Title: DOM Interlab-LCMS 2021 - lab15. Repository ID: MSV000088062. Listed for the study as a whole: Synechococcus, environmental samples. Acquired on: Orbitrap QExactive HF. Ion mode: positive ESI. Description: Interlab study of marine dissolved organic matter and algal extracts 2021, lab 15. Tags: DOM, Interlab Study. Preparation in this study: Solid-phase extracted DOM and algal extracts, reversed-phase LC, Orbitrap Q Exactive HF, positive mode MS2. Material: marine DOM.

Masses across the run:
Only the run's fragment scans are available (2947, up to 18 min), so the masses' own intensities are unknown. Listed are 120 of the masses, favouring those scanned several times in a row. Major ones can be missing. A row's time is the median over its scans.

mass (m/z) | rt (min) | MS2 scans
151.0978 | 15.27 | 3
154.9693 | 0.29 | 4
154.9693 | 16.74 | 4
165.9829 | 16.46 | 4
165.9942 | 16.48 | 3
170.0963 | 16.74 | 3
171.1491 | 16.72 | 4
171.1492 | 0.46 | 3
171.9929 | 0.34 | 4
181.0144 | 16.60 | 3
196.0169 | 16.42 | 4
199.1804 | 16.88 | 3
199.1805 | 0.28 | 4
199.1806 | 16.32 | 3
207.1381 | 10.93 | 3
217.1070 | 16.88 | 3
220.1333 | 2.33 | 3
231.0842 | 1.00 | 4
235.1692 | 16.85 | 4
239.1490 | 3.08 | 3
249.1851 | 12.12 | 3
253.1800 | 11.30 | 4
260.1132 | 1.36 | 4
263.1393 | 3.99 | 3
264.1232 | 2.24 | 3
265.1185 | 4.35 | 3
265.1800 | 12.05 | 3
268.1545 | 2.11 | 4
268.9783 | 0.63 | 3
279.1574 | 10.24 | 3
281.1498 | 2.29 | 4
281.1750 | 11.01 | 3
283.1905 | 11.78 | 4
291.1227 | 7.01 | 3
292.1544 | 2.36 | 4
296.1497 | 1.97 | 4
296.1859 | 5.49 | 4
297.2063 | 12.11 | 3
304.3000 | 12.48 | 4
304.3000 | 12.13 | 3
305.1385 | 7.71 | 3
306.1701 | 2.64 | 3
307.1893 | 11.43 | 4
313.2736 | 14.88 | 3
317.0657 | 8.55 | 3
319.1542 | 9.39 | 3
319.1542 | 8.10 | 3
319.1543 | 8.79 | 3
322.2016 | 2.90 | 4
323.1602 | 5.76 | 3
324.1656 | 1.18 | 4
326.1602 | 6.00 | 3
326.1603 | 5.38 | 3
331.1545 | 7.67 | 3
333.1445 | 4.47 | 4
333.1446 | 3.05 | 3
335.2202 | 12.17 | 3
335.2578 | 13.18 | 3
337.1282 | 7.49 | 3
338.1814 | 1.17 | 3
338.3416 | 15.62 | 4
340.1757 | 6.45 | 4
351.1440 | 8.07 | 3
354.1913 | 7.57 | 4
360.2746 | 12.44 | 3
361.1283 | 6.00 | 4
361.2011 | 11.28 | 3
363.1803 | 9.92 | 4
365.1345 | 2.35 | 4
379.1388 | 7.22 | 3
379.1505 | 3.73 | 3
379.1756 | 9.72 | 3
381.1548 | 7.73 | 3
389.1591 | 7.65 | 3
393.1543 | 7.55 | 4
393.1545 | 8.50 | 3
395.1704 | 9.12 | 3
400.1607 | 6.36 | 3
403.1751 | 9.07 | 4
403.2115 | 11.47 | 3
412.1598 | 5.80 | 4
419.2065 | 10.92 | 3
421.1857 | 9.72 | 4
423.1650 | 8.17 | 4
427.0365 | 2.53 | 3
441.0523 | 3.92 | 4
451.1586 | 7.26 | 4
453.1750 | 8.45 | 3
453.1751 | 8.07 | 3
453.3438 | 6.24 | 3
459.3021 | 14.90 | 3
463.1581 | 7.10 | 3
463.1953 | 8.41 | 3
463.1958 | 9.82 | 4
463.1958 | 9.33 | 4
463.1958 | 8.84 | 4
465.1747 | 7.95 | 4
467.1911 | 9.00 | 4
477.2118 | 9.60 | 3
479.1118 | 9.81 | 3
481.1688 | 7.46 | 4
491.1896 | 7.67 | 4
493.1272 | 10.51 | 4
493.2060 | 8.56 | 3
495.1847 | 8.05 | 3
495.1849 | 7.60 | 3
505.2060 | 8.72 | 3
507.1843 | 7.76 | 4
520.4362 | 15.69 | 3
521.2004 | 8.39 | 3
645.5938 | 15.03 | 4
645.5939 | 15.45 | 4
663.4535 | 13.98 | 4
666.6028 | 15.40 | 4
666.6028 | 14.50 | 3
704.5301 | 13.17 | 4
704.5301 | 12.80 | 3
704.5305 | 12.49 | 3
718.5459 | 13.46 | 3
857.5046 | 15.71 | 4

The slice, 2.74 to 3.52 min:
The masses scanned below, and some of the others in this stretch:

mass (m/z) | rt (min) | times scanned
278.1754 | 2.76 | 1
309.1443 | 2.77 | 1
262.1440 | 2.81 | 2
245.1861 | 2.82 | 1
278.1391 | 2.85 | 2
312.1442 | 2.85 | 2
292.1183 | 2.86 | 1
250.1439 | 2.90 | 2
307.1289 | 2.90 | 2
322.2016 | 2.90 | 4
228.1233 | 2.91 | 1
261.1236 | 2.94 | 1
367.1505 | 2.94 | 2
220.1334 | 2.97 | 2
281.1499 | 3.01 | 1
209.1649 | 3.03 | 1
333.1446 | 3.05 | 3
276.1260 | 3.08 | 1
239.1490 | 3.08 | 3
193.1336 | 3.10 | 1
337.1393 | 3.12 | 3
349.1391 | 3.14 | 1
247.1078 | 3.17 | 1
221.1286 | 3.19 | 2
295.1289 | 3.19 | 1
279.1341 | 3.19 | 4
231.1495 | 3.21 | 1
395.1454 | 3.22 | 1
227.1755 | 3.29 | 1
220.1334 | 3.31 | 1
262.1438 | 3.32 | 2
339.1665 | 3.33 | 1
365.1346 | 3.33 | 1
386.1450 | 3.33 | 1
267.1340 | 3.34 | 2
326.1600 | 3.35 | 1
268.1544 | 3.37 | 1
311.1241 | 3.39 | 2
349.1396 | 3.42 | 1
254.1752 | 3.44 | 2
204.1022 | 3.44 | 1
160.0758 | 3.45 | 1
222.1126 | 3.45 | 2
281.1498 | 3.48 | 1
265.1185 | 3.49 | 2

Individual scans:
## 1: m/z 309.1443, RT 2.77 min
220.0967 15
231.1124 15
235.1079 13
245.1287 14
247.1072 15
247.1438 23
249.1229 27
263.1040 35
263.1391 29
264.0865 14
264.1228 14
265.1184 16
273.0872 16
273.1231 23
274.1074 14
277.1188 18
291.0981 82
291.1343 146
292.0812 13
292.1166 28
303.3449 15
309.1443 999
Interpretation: Composition C15H21N2O5+; not identified further. Confidence 1.00.
Peaks: 220.0967: C12H14NO3+ loss of C3H7NO2; 235.1079: C12H15N2O3+ loss of C3H6O2; 245.1287: C14H17N2O2+ loss of CH2O2 + H2O; 263.1040: C13H15N2O4+ loss of C2H6O; 263.1391: C14H19N2O3+ loss of CH2O2; 265.1184: C13H17N2O4+ loss of C2H4O; 274.1074: C15H16NO4+ loss of H2O + NH3; 277.1188: C14H17N2O4+ loss of CH4O; 291.1343: C15H19N2O4+ loss of H2O; 309.1443: precursor

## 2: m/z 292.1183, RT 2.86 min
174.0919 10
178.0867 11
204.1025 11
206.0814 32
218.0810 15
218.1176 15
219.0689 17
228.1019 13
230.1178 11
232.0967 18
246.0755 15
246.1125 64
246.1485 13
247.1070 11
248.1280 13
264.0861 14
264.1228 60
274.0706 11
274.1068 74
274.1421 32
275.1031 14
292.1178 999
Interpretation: Best ion formula, uncertain: C15H18NO5+.

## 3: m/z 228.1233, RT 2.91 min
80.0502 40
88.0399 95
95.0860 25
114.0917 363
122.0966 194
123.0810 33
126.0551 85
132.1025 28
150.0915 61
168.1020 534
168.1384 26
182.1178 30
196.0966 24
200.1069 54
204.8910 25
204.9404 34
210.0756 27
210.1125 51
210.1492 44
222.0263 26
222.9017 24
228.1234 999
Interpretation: Likely formula C11H17NO4 ([M+H]+, ion C11H18NO4+). Confidence 0.84.
Peaks: 80.0502: C5H6N+; 88.0399: C3H6NO2+; 95.0860: C7H11+; 114.0917: C6H12NO+; 122.0966: C8H12N+; 123.0810: C8H11O+; 126.0551: C6H8NO2+; 132.1025: C6H14NO2+ loss of C5H4O2; 150.0915: C9H12NO+ loss of C2H6O3; 168.1020: C9H14NO2+ loss of C2H4O2; 182.1178: C10H16NO2+ loss of CH2O2; 196.0966: C10H14NO3+ loss of CH4O; 210.1125: C11H16NO3+ loss of H2O; 228.1234: precursor

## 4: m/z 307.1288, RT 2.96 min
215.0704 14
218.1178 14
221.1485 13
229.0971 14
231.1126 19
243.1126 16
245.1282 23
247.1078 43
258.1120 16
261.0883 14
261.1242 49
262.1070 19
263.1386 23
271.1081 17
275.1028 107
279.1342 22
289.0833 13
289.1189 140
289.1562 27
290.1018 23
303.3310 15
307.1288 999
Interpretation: Composition C15H19N2O5+; not identified further. Confidence 1.00.
Peaks: 215.0704: C13H11O3+ loss of C2H8N2O2; 218.1178: C13H16NO2+ loss of C2H3NO3; 229.0971: C13H13N2O2+ loss of C2H6O3; 247.1078: C13H15N2O3+ loss of C2H4O2; 261.0883: C13H13N2O4+ loss of C2H6O; 261.1242: C14H17N2O3+ loss of CH2O2; 271.1081: C15H15N2O3+ loss of 2 H2O; 275.1028: C14H15N2O4+ loss of CH4O; 279.1342: C14H19N2O4+ loss of CO; 289.1189: C15H17N2O4+ loss of H2O; 307.1288: precursor

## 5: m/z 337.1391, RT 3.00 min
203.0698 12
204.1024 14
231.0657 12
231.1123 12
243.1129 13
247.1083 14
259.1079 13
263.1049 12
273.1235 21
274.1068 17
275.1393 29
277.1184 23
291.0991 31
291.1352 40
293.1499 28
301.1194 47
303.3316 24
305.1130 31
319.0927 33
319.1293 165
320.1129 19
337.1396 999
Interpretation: Best ion formula, uncertain: C16H21N2O6+. Confidence 0.85.
Peaks: 204.1024: C12H14NO2+; 231.0657: C13H11O4+; 243.1129: C14H15N2O2+ loss of C2H6O4; 247.1083: C13H15N2O3+ loss of C3H6O3; 259.1079: C14H15N2O3+ loss of C2H6O3; 273.1235: C15H17N2O3+ loss of CH2O2 + H2O; 275.1393: C15H19N2O3+ loss of CH2O3; 277.1184: C14H17N2O4+ loss of C2H4O2; 291.0991: C14H15N2O5+ loss of C2H6O; 291.1352: C15H19N2O4+ loss of CH2O2; 293.1499: C15H21N2O4+ loss of CO2; 301.1194: C16H17N2O4+ loss of 2 H2O; 319.1293: C16H19N2O5+ loss of H2O; 320.1129: C16H18NO6+ loss of NH3; 337.1396: precursor

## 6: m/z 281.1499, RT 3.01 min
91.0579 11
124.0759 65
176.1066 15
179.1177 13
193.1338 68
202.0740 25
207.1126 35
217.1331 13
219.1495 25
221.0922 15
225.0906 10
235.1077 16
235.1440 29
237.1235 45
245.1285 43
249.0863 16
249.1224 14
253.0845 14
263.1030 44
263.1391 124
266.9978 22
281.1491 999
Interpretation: Composition C14H21N2O4+; not identified further. Confidence 0.97.
Peaks: 124.0759: C7H10NO+; 179.1177: C10H15N2O+; 193.1338: C11H17N2O+ loss of C3H4O3; 202.0740: C11H10N2O2+•; 207.1126: C11H15N2O2+ loss of C3H6O2; 219.1495: C13H19N2O+ loss of CH2O3; 221.0922: C11H13N2O3+ loss of C3H8O; 235.1077: C12H15N2O3+ loss of C2H6O; 235.1440: C13H19N2O2+ loss of CH2O2; 237.1235: C12H17N2O3+ loss of C2H4O; 245.1285: C14H17N2O2+ loss of 2 H2O; 263.1391: C14H19N2O3+ loss of H2O; 281.1491: precursor

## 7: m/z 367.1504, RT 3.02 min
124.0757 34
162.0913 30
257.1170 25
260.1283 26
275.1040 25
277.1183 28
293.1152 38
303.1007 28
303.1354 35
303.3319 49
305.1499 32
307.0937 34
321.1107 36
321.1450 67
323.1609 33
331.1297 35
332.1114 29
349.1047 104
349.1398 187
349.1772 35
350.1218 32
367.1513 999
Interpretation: Composition C17H23N2O7+; not identified further. Confidence 0.94.
Peaks: 124.0757: C7H10NO+; 162.0913: C10H12NO+; 260.1283: C15H18NO3+; 275.1040: C14H15N2O4+ loss of C3H8O3; 277.1183: C14H17N2O4+ loss of C3H6O3; 293.1152: C14H17N2O5+ loss of C3H6O2; 303.1354: C16H19N2O4+ loss of CH2O2 + H2O; 305.1499: C16H21N2O4+ loss of CH2O3; 307.0937: C14H15N2O6+ loss of C3H8O; 321.1450: C16H21N2O5+ loss of CH2O2; 323.1609: C16H23N2O5+ loss of CO2; 331.1297: C17H19N2O5+ loss of 2 H2O; 349.1398: C17H21N2O6+ loss of H2O; 367.1513: precursor

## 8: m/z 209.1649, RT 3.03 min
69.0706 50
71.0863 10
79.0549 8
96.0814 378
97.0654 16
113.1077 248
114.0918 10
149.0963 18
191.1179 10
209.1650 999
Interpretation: Composition C12H21N2O+; not identified further. Confidence 0.99.
Chance of each structure for C12H20N2O [M+H]+: 1-(3,4,5,6-tetrahydro-2H-azepin-7-yl)azepan-2-one, O=C1CCCCCN1C1=NCCCCC1 0.12; something else 0.88
Peaks: 69.0706: C5H9+; 96.0814: C6H10N+; 97.0654: C6H9O+; 113.1077: C6H13N2+ loss of C6H8O; 149.0963: C10H13O+ loss of C2H8N2; 209.1650: precursor

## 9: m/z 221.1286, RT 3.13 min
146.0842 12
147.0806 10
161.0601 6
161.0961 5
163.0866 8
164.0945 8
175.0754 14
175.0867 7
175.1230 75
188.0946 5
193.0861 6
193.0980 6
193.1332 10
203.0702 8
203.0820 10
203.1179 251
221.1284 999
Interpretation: Composition C12H17N2O2+; not identified further. Confidence 1.00.
Peaks: 147.0806: C10H11O+ loss of C2H6N2O; 175.0754: C11H11O2+ loss of CH6N2; 175.1230: C11H15N2+ loss of CH2O2; 203.1179: C12H15N2O+ loss of H2O; 221.1284: precursor

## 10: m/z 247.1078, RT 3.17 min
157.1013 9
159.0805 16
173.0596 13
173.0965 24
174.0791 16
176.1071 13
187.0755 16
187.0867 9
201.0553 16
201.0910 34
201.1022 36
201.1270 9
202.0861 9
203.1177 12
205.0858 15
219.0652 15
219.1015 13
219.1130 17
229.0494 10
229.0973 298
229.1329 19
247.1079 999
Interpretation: Composition C13H15N2O3+; not identified further. Confidence 1.00.
Peaks: 159.0805: C11H11O+ loss of C2H4N2O2; 173.0596: C11H9O2+ loss of C2H6N2O; 173.0965: C12H13O+ loss of CH2N2O2; 176.1071: C11H14NO+ loss of C2HNO2; 187.0755: C12H11O2+ loss of CH4N2O; 201.0553: C12H9O3+ loss of CH6N2; 201.1022: C12H13N2O+ loss of CH2O2; 205.0858: C12H13O3+ loss of CH2N2; 219.1130: C12H15N2O2+ loss of CO; 229.0973: C13H13N2O2+ loss of H2O; 247.1079: precursor

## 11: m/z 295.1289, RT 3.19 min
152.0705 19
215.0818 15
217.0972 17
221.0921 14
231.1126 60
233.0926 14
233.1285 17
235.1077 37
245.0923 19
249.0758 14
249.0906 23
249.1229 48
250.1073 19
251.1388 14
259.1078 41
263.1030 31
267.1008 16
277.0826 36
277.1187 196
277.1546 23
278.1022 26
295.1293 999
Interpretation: Composition C14H19N2O5+; not identified further. Confidence 1.00.
Peaks: 152.0705: C8H10NO2+; 215.0818: C12H11N2O2+; 217.0972: C12H13N2O2+ loss of C2H6O3; 221.0921: C11H13N2O3+ loss of C3H6O2; 233.0926: C12H13N2O3+ loss of C2H6O2; 233.1285: C13H17N2O2+ loss of CH2O3; 235.1077: C12H15N2O3+ loss of C2H4O2; 245.0923: C13H13N2O3+; 249.0758: C13H13O5+ loss of CH6N2; 259.1078: C14H15N2O3+ loss of 2 H2O; 263.1030: C13H15N2O4+ loss of CH4O; 277.1187: C14H17N2O4+ loss of H2O; 278.1022: C14H16NO5+ loss of NH3; 295.1293: precursor

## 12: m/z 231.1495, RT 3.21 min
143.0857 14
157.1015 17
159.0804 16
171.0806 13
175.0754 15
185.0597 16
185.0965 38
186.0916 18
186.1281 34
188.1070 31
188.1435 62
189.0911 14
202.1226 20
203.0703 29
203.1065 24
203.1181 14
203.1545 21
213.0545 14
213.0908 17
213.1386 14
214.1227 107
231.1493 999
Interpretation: Best ion formula, uncertain: C14H19N2O+. Confidence 0.84.
Peaks: 143.0857: C11H11+ loss of C3H8N2O; 157.1015: C12H13+ loss of C2H6N2O; 159.0804: C11H11O+ loss of C3H8N2; 171.0806: C12H11O+ loss of C2H8N2; 185.0965: C13H13O+ loss of CH6N2; 186.0916: C12H12NO+ loss of C2H7N; 186.1281: C13H16N+ loss of CH3NO; 188.1070: C12H14NO+ loss of C2H5N; 188.1435: C13H18N+ loss of HNCO; 202.1226: C13H16NO+ loss of CH3N; 203.1181: C12H15N2O+ loss of C2H4; 203.1545: C13H19N2+ loss of CO; 213.1386: C14H17N2+ loss of H2O; 214.1227: C14H16NO+ loss of NH3; 231.1493: precursor

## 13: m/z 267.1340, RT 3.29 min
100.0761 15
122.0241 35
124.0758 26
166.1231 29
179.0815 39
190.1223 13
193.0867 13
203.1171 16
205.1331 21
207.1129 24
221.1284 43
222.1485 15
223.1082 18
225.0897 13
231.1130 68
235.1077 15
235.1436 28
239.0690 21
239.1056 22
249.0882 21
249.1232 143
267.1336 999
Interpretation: Likely formula C13H18N2O4 ([M+H]+, ion C13H19N2O4+). Confidence 0.71.
Peaks: 100.0761: C5H10NO+; 122.0241: C6H4NO2+; 124.0758: C7H10NO+; 166.1231: C10H16NO+; 179.0815: C9H11N2O2+ loss of C4H8O2; 193.0867: C11H13O3+ loss of C2H6N2O; 207.1129: C11H15N2O2+ loss of C2H4O2; 221.1284: C12H17N2O2+ loss of CH2O2; 223.1082: C11H15N2O3+ loss of C2H4O; 231.1130: C13H15N2O2+ loss of 2 H2O; 235.1077: C12H15N2O3+ loss of CH4O; 267.1336: precursor

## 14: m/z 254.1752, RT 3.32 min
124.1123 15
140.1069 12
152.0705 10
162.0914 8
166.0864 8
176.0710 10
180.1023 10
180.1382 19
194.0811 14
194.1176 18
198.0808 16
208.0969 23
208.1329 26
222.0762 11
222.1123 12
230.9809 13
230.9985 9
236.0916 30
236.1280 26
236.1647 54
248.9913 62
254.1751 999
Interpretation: Best ion formula, uncertain: C14H24NO3+. This spectrum alone may not be enough to confirm it.

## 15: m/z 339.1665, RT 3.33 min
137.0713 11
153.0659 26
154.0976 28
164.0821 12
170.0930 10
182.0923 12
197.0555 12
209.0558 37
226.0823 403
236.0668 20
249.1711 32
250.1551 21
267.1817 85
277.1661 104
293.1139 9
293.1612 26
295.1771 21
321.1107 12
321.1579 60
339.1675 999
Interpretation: Best ion formula, uncertain: C15H23N4O5+. Confidence 0.81.
Peaks: 153.0659: C7H9N2O2+; 154.0976: C7H12N3O+; 209.0558: C9H9N2O4+; 226.0823: C9H12N3O4+; 236.0668: C10H10N3O4+; 249.1711: C13H21N4O+ loss of C2H2O4; 250.1551: C13H20N3O2+ loss of C2H3NO3; 267.1817: C13H23N4O2+ loss of C2O3; 277.1661: C14H21N4O2+ loss of CH2O3; 293.1612: C14H21N4O3+ loss of CH2O2; 295.1771: C14H23N4O3+ loss of CO2; 321.1579: C15H21N4O4+ loss of H2O; 339.1675: precursor

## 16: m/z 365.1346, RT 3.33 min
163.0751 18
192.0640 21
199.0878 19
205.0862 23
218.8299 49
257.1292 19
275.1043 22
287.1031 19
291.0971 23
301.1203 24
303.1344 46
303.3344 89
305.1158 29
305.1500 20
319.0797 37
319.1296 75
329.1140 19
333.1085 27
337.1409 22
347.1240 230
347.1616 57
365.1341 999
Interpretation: Best ion formula, uncertain: C17H21N2O7+. Confidence 0.86.
Peaks: 163.0751: C10H11O2+; 199.0878: C12H11N2O+; 205.0862: C12H13O3+; 257.1292: C15H17N2O2+; 275.1043: C14H15N2O4+ loss of C3H6O3; 287.1031: C15H15N2O4+ loss of C2H6O3; 301.1203: C16H17N2O4+ loss of CH2O2 + H2O; 303.1344: C16H19N2O4+ loss of CH2O3; 319.1296: C16H19N2O5+ loss of CH2O2; 329.1140: C17H17N2O5+ loss of 2 H2O; 333.1085: C16H17N2O6+ loss of CH4O; 337.1409: C16H21N2O6+ loss of CO; 347.1240: C17H19N2O6+ loss of H2O; 365.1341: precursor

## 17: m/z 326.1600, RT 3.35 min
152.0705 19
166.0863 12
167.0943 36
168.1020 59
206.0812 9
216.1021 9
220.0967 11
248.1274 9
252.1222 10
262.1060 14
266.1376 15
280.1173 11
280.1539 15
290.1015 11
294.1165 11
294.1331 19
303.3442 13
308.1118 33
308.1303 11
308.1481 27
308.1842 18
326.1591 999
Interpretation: Best ion formula, uncertain: C16H24NO6+.

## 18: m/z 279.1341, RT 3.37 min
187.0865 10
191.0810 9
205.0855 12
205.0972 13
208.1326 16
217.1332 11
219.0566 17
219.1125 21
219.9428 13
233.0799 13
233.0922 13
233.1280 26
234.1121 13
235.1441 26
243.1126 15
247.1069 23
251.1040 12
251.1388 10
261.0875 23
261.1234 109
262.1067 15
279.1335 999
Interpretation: Best ion formula, uncertain: C14H19N2O4+. A better scan would help confirm this.

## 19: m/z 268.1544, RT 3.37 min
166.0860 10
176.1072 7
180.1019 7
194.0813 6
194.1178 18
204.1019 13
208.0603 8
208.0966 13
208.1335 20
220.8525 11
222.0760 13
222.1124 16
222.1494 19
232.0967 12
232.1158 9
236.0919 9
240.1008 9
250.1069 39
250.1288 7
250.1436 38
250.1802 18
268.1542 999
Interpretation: Composition C14H22NO4+; not identified further.

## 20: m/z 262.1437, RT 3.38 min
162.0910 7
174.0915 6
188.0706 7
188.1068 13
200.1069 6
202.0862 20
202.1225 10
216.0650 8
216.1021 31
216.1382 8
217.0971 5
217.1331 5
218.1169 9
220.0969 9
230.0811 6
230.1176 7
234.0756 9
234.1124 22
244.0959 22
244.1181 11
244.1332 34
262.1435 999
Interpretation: Composition C15H20NO3+; not identified further. Confidence 0.99.
Peaks: 162.0910: C10H12NO+; 174.0915: C11H12NO+ loss of C4H8O2; 188.0706: C11H10NO2+ loss of C4H10O; 188.1068: C12H14NO+ loss of C3H6O2; 200.1069: C13H14NO+ loss of C2H6O2; 202.0862: C12H12NO2+ loss of C3H8O; 202.1225: C13H16NO+ loss of C2H4O2; 216.1021: C13H14NO2+ loss of C2H6O; 216.1382: C14H18NO+ loss of CH2O2; 220.0969: C12H14NO3+ loss of C3H6; 230.1176: C14H16NO2+ loss of CH4O; 234.1124: C13H16NO3+ loss of C2H4; 244.1332: C15H18NO2+ loss of H2O; 262.1435: precursor

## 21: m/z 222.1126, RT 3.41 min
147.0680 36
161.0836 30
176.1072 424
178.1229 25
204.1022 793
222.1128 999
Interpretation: Composition C12H16NO3+; not identified further. Confidence 1.00.
Peaks: 176.1072: C11H14NO+ loss of CH2O2; 204.1022: C12H14NO2+ loss of H2O; 222.1128: precursor

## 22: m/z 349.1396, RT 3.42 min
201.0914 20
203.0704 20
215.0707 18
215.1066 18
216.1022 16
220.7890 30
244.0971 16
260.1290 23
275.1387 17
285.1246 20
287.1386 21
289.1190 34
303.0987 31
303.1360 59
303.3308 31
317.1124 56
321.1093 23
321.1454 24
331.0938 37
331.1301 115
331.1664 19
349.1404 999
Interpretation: Composition C17H21N2O6+; not identified further. A better scan would help confirm this. Confidence 0.95.
Peaks: 201.0914: C13H13O2+; 203.0704: C12H11O3+; 215.0707: C13H11O3+; 215.1066: C14H15O2+; 216.1022: C13H14NO2+; 244.0971: C14H14NO3+; 260.1290: C15H18NO3+ loss of C2H3NO3; 285.1246: C16H17N2O3+ loss of CH2O2 + H2O; 289.1190: C15H17N2O4+ loss of C2H4O2; 303.0987: C15H15N2O5+ loss of C2H6O; 303.1360: C16H19N2O4+ loss of CH2O2; 321.1093: C15H17N2O6+ loss of C2H4; 321.1454: C16H21N2O5+ loss of CO; 331.1301: C17H19N2O5+ loss of H2O; 349.1404: precursor

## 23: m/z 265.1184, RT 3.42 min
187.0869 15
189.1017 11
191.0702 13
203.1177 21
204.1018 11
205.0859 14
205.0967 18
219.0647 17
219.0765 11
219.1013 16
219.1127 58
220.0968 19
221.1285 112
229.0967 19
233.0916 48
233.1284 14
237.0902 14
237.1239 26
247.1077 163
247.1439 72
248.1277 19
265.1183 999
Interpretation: Composition C13H17N2O4+; not identified further. A better scan would help confirm this. Confidence 0.96.
Peaks: 187.0869: C11H11N2O+ loss of C2H6O3; 191.0702: C11H11O3+ loss of C2H6N2O; 203.1177: C12H15N2O+ loss of CH2O3; 204.1018: C12H14NO2+ loss of CH3NO2; 205.0859: C12H13O3+ loss of CH4N2O; 219.0765: C11H11N2O3+ loss of C2H6O; 219.1127: C12H15N2O2+ loss of CH2O2; 220.0968: C12H14NO3+ loss of CH3NO; 221.1285: C12H17N2O2+ loss of CO2; 237.1239: C12H17N2O3+ loss of CO; 247.1077: C13H15N2O3+ loss of H2O; 265.1183: precursor

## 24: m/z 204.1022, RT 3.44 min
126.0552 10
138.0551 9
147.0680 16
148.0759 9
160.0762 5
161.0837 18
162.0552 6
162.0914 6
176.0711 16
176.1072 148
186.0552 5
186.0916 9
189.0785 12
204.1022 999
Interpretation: Composition C12H14NO2+; not identified further. Confidence 1.00.
Peaks: 126.0552: C6H8NO2+ loss of C6H6; 138.0551: C7H8NO2+ loss of C5H6; 147.0680: C9H9NO+•; 148.0759: C9H10NO+ loss of C3H4O; 161.0837: C10H11NO+•; 162.0552: C9H8NO2+ loss of C3H6; 162.0914: C10H12NO+ loss of C2H2O; 176.0711: C10H10NO2+ loss of C2H4; 176.1072: C11H14NO+ loss of CO; 186.0916: C12H12NO+ loss of H2O; 204.1022: precursor

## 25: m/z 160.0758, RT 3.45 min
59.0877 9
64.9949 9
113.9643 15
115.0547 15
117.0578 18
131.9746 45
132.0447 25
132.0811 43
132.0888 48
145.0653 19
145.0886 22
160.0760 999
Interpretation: Likely formula C10H9NO ([M+H]+, ion C10H10NO+).

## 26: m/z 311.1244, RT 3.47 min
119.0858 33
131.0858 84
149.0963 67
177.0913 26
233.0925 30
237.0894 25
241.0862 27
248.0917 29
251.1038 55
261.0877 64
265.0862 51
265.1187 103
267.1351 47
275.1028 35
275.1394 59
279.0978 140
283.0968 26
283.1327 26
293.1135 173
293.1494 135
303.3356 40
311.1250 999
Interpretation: Best ion formula, uncertain: C14H19N2O6+. Confidence 0.81.
Peaks: 119.0858: C9H11+; 131.0858: C10H11+; 149.0963: C10H13O+; 177.0913: C11H13O2+; 233.0925: C12H13N2O3+ loss of C2H6O3; 248.0917: C13H14NO4+ loss of CH5NO2; 251.1038: C12H15N2O4+ loss of C2H4O2; 261.0877: C13H13N2O4+; 265.1187: C13H17N2O4+ loss of CH2O2; 267.1351: C13H19N2O4+ loss of CO2; 275.1028: C14H15N2O4+ loss of 2 H2O; 279.0978: C13H15N2O5+ loss of CH4O; 293.1135: C14H17N2O5+ loss of H2O; 311.1250: precursor

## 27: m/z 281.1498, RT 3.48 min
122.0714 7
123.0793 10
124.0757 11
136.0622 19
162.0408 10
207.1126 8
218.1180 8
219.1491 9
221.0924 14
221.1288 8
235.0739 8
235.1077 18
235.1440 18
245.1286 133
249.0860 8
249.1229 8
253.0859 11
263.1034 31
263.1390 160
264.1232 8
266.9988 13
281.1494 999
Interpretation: Best ion formula, uncertain: C14H21N2O4+. Confidence 0.57.
Peaks: 124.0757: C7H10NO+; 207.1126: C11H15N2O2+ loss of C3H6O2; 218.1180: C13H16NO2+ loss of CH5NO2; 219.1491: C13H19N2O+ loss of CH2O3; 221.0924: C11H13N2O3+ loss of C3H8O; 221.1288: C12H17N2O2+ loss of C2H4O2; 235.1077: C12H15N2O3+ loss of C2H6O; 245.1286: C14H17N2O2+ loss of 2 H2O; 263.1390: C14H19N2O3+ loss of H2O; 264.1232: C14H18NO4+ loss of NH3; 281.1494: precursor

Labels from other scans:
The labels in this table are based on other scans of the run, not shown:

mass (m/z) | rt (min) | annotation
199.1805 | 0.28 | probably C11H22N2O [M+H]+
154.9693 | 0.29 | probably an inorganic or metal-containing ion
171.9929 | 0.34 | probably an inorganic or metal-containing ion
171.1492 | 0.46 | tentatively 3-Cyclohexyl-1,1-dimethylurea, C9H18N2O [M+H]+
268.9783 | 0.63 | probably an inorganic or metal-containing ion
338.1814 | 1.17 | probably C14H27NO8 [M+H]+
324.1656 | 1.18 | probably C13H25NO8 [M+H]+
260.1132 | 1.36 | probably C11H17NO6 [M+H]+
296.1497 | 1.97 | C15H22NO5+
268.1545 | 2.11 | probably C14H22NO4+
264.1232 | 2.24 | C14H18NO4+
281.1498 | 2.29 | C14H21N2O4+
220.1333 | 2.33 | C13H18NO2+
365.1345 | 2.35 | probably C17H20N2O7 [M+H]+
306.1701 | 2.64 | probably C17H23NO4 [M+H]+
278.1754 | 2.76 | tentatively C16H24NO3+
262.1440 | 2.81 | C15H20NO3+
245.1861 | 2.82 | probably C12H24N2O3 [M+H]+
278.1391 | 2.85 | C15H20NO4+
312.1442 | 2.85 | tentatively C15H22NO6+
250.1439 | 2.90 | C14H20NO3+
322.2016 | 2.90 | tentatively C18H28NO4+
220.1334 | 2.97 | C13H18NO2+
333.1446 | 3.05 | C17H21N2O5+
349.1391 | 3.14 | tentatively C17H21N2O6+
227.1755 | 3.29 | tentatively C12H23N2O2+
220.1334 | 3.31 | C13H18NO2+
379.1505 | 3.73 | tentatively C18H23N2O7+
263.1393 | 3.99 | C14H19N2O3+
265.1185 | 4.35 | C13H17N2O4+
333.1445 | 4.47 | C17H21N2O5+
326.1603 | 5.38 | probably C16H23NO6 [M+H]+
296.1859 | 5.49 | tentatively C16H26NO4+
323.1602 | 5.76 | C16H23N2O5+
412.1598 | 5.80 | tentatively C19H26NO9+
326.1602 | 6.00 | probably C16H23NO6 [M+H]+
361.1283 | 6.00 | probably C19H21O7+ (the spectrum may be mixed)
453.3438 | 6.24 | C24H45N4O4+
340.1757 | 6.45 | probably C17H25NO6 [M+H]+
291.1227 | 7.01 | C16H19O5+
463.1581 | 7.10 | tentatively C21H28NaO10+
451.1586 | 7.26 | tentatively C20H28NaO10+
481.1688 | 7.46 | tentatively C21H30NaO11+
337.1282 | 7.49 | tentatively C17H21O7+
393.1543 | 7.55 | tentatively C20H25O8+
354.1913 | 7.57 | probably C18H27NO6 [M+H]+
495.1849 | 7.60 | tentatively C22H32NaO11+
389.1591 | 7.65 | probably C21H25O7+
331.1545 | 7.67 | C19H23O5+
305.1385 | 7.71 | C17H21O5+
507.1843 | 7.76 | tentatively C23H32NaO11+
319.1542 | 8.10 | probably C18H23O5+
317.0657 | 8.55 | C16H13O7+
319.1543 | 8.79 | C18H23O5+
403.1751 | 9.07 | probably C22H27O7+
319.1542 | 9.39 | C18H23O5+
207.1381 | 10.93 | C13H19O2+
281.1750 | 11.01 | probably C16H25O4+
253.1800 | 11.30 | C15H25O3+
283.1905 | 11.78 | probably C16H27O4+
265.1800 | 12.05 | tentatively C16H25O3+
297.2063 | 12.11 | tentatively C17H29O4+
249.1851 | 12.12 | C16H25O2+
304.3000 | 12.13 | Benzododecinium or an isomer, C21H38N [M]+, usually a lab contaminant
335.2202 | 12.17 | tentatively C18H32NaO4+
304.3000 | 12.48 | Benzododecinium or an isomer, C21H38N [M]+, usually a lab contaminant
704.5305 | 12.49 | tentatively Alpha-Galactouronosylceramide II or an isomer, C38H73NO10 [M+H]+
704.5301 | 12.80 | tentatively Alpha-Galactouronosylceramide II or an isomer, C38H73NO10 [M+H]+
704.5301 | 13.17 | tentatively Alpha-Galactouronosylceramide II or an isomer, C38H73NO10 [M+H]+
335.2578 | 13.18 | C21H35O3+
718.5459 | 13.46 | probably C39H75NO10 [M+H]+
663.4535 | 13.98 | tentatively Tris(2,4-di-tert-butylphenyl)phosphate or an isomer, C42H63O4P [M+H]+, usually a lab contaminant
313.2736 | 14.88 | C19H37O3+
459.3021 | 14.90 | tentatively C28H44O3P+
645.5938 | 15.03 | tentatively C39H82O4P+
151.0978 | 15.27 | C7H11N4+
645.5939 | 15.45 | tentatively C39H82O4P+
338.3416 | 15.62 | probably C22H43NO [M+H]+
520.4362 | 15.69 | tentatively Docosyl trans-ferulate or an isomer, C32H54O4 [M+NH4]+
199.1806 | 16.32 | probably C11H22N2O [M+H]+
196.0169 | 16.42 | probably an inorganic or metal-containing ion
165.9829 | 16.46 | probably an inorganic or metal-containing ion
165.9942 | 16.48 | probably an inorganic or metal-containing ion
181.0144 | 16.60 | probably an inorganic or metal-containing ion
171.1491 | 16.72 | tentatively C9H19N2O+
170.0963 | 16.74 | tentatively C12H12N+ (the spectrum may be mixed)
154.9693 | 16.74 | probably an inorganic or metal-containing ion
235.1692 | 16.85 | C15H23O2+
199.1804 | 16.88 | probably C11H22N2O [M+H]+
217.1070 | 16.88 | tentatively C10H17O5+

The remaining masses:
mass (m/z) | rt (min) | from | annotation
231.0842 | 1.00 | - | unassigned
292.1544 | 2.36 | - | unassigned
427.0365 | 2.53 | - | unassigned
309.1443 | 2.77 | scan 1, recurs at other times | C15H21N2O5+ (perhaps background, or a peak's tail)
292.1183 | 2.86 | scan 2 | tentatively C15H18NO5+
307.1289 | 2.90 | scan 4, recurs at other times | C15H19N2O5+ (perhaps background, or a peak's tail)
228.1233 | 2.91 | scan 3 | probably C11H17NO4 [M+H]+
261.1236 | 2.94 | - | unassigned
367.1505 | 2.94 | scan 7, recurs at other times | C17H23N2O7+ (perhaps background, or a peak's tail)
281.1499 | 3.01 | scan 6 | C14H21N2O4+
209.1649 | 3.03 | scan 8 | C12H21N2O+
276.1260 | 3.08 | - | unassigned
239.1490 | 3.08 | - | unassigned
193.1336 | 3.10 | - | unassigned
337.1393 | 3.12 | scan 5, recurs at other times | tentatively C16H21N2O6+ (perhaps background, or a peak's tail)
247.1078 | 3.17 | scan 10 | C13H15N2O3+
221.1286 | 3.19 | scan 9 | C12H17N2O2+
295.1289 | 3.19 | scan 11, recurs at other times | C14H19N2O5+ (perhaps background, or a peak's tail)
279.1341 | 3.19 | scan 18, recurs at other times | tentatively C14H19N2O4+ (perhaps background, or a peak's tail)
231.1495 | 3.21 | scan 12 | tentatively C14H19N2O+
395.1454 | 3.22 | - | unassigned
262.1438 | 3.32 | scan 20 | C15H20NO3+
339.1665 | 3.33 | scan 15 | tentatively C15H23N4O5+
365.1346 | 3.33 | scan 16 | tentatively C17H21N2O7+
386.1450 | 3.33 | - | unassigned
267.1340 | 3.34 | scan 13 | probably C13H18N2O4 [M+H]+
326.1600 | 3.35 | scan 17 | tentatively C16H24NO6+
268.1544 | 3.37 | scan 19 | probably C14H22NO4+
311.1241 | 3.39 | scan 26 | tentatively C14H19N2O6+
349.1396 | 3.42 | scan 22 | probably C17H21N2O6+
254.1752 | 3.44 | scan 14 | tentatively C14H24NO3+
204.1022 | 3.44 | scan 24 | C12H14NO2+
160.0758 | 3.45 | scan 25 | probably C10H9NO [M+H]+
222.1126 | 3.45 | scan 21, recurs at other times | C12H16NO3+ (perhaps background, or a peak's tail)
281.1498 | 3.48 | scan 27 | tentatively C14H21N2O4+
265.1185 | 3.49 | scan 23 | probably C13H17N2O4+
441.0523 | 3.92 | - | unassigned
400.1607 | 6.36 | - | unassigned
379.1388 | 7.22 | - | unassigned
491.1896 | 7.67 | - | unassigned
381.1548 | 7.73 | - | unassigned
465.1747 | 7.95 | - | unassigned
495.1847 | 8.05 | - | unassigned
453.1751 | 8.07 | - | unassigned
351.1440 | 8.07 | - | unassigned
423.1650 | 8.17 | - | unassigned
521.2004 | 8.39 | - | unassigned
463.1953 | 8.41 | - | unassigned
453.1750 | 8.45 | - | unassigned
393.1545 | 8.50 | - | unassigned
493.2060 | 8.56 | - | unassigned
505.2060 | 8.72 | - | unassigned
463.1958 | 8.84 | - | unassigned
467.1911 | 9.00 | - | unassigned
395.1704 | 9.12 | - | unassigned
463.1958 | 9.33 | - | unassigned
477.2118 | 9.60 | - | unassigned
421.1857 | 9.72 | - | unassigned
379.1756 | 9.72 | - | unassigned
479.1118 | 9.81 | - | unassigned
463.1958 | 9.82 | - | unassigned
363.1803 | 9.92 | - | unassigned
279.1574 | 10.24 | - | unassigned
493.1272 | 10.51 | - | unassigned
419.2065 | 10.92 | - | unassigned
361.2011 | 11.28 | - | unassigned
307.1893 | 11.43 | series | probably a PEG-type polymer or detergent, one of a series 44.026 Da apart in neutral mass
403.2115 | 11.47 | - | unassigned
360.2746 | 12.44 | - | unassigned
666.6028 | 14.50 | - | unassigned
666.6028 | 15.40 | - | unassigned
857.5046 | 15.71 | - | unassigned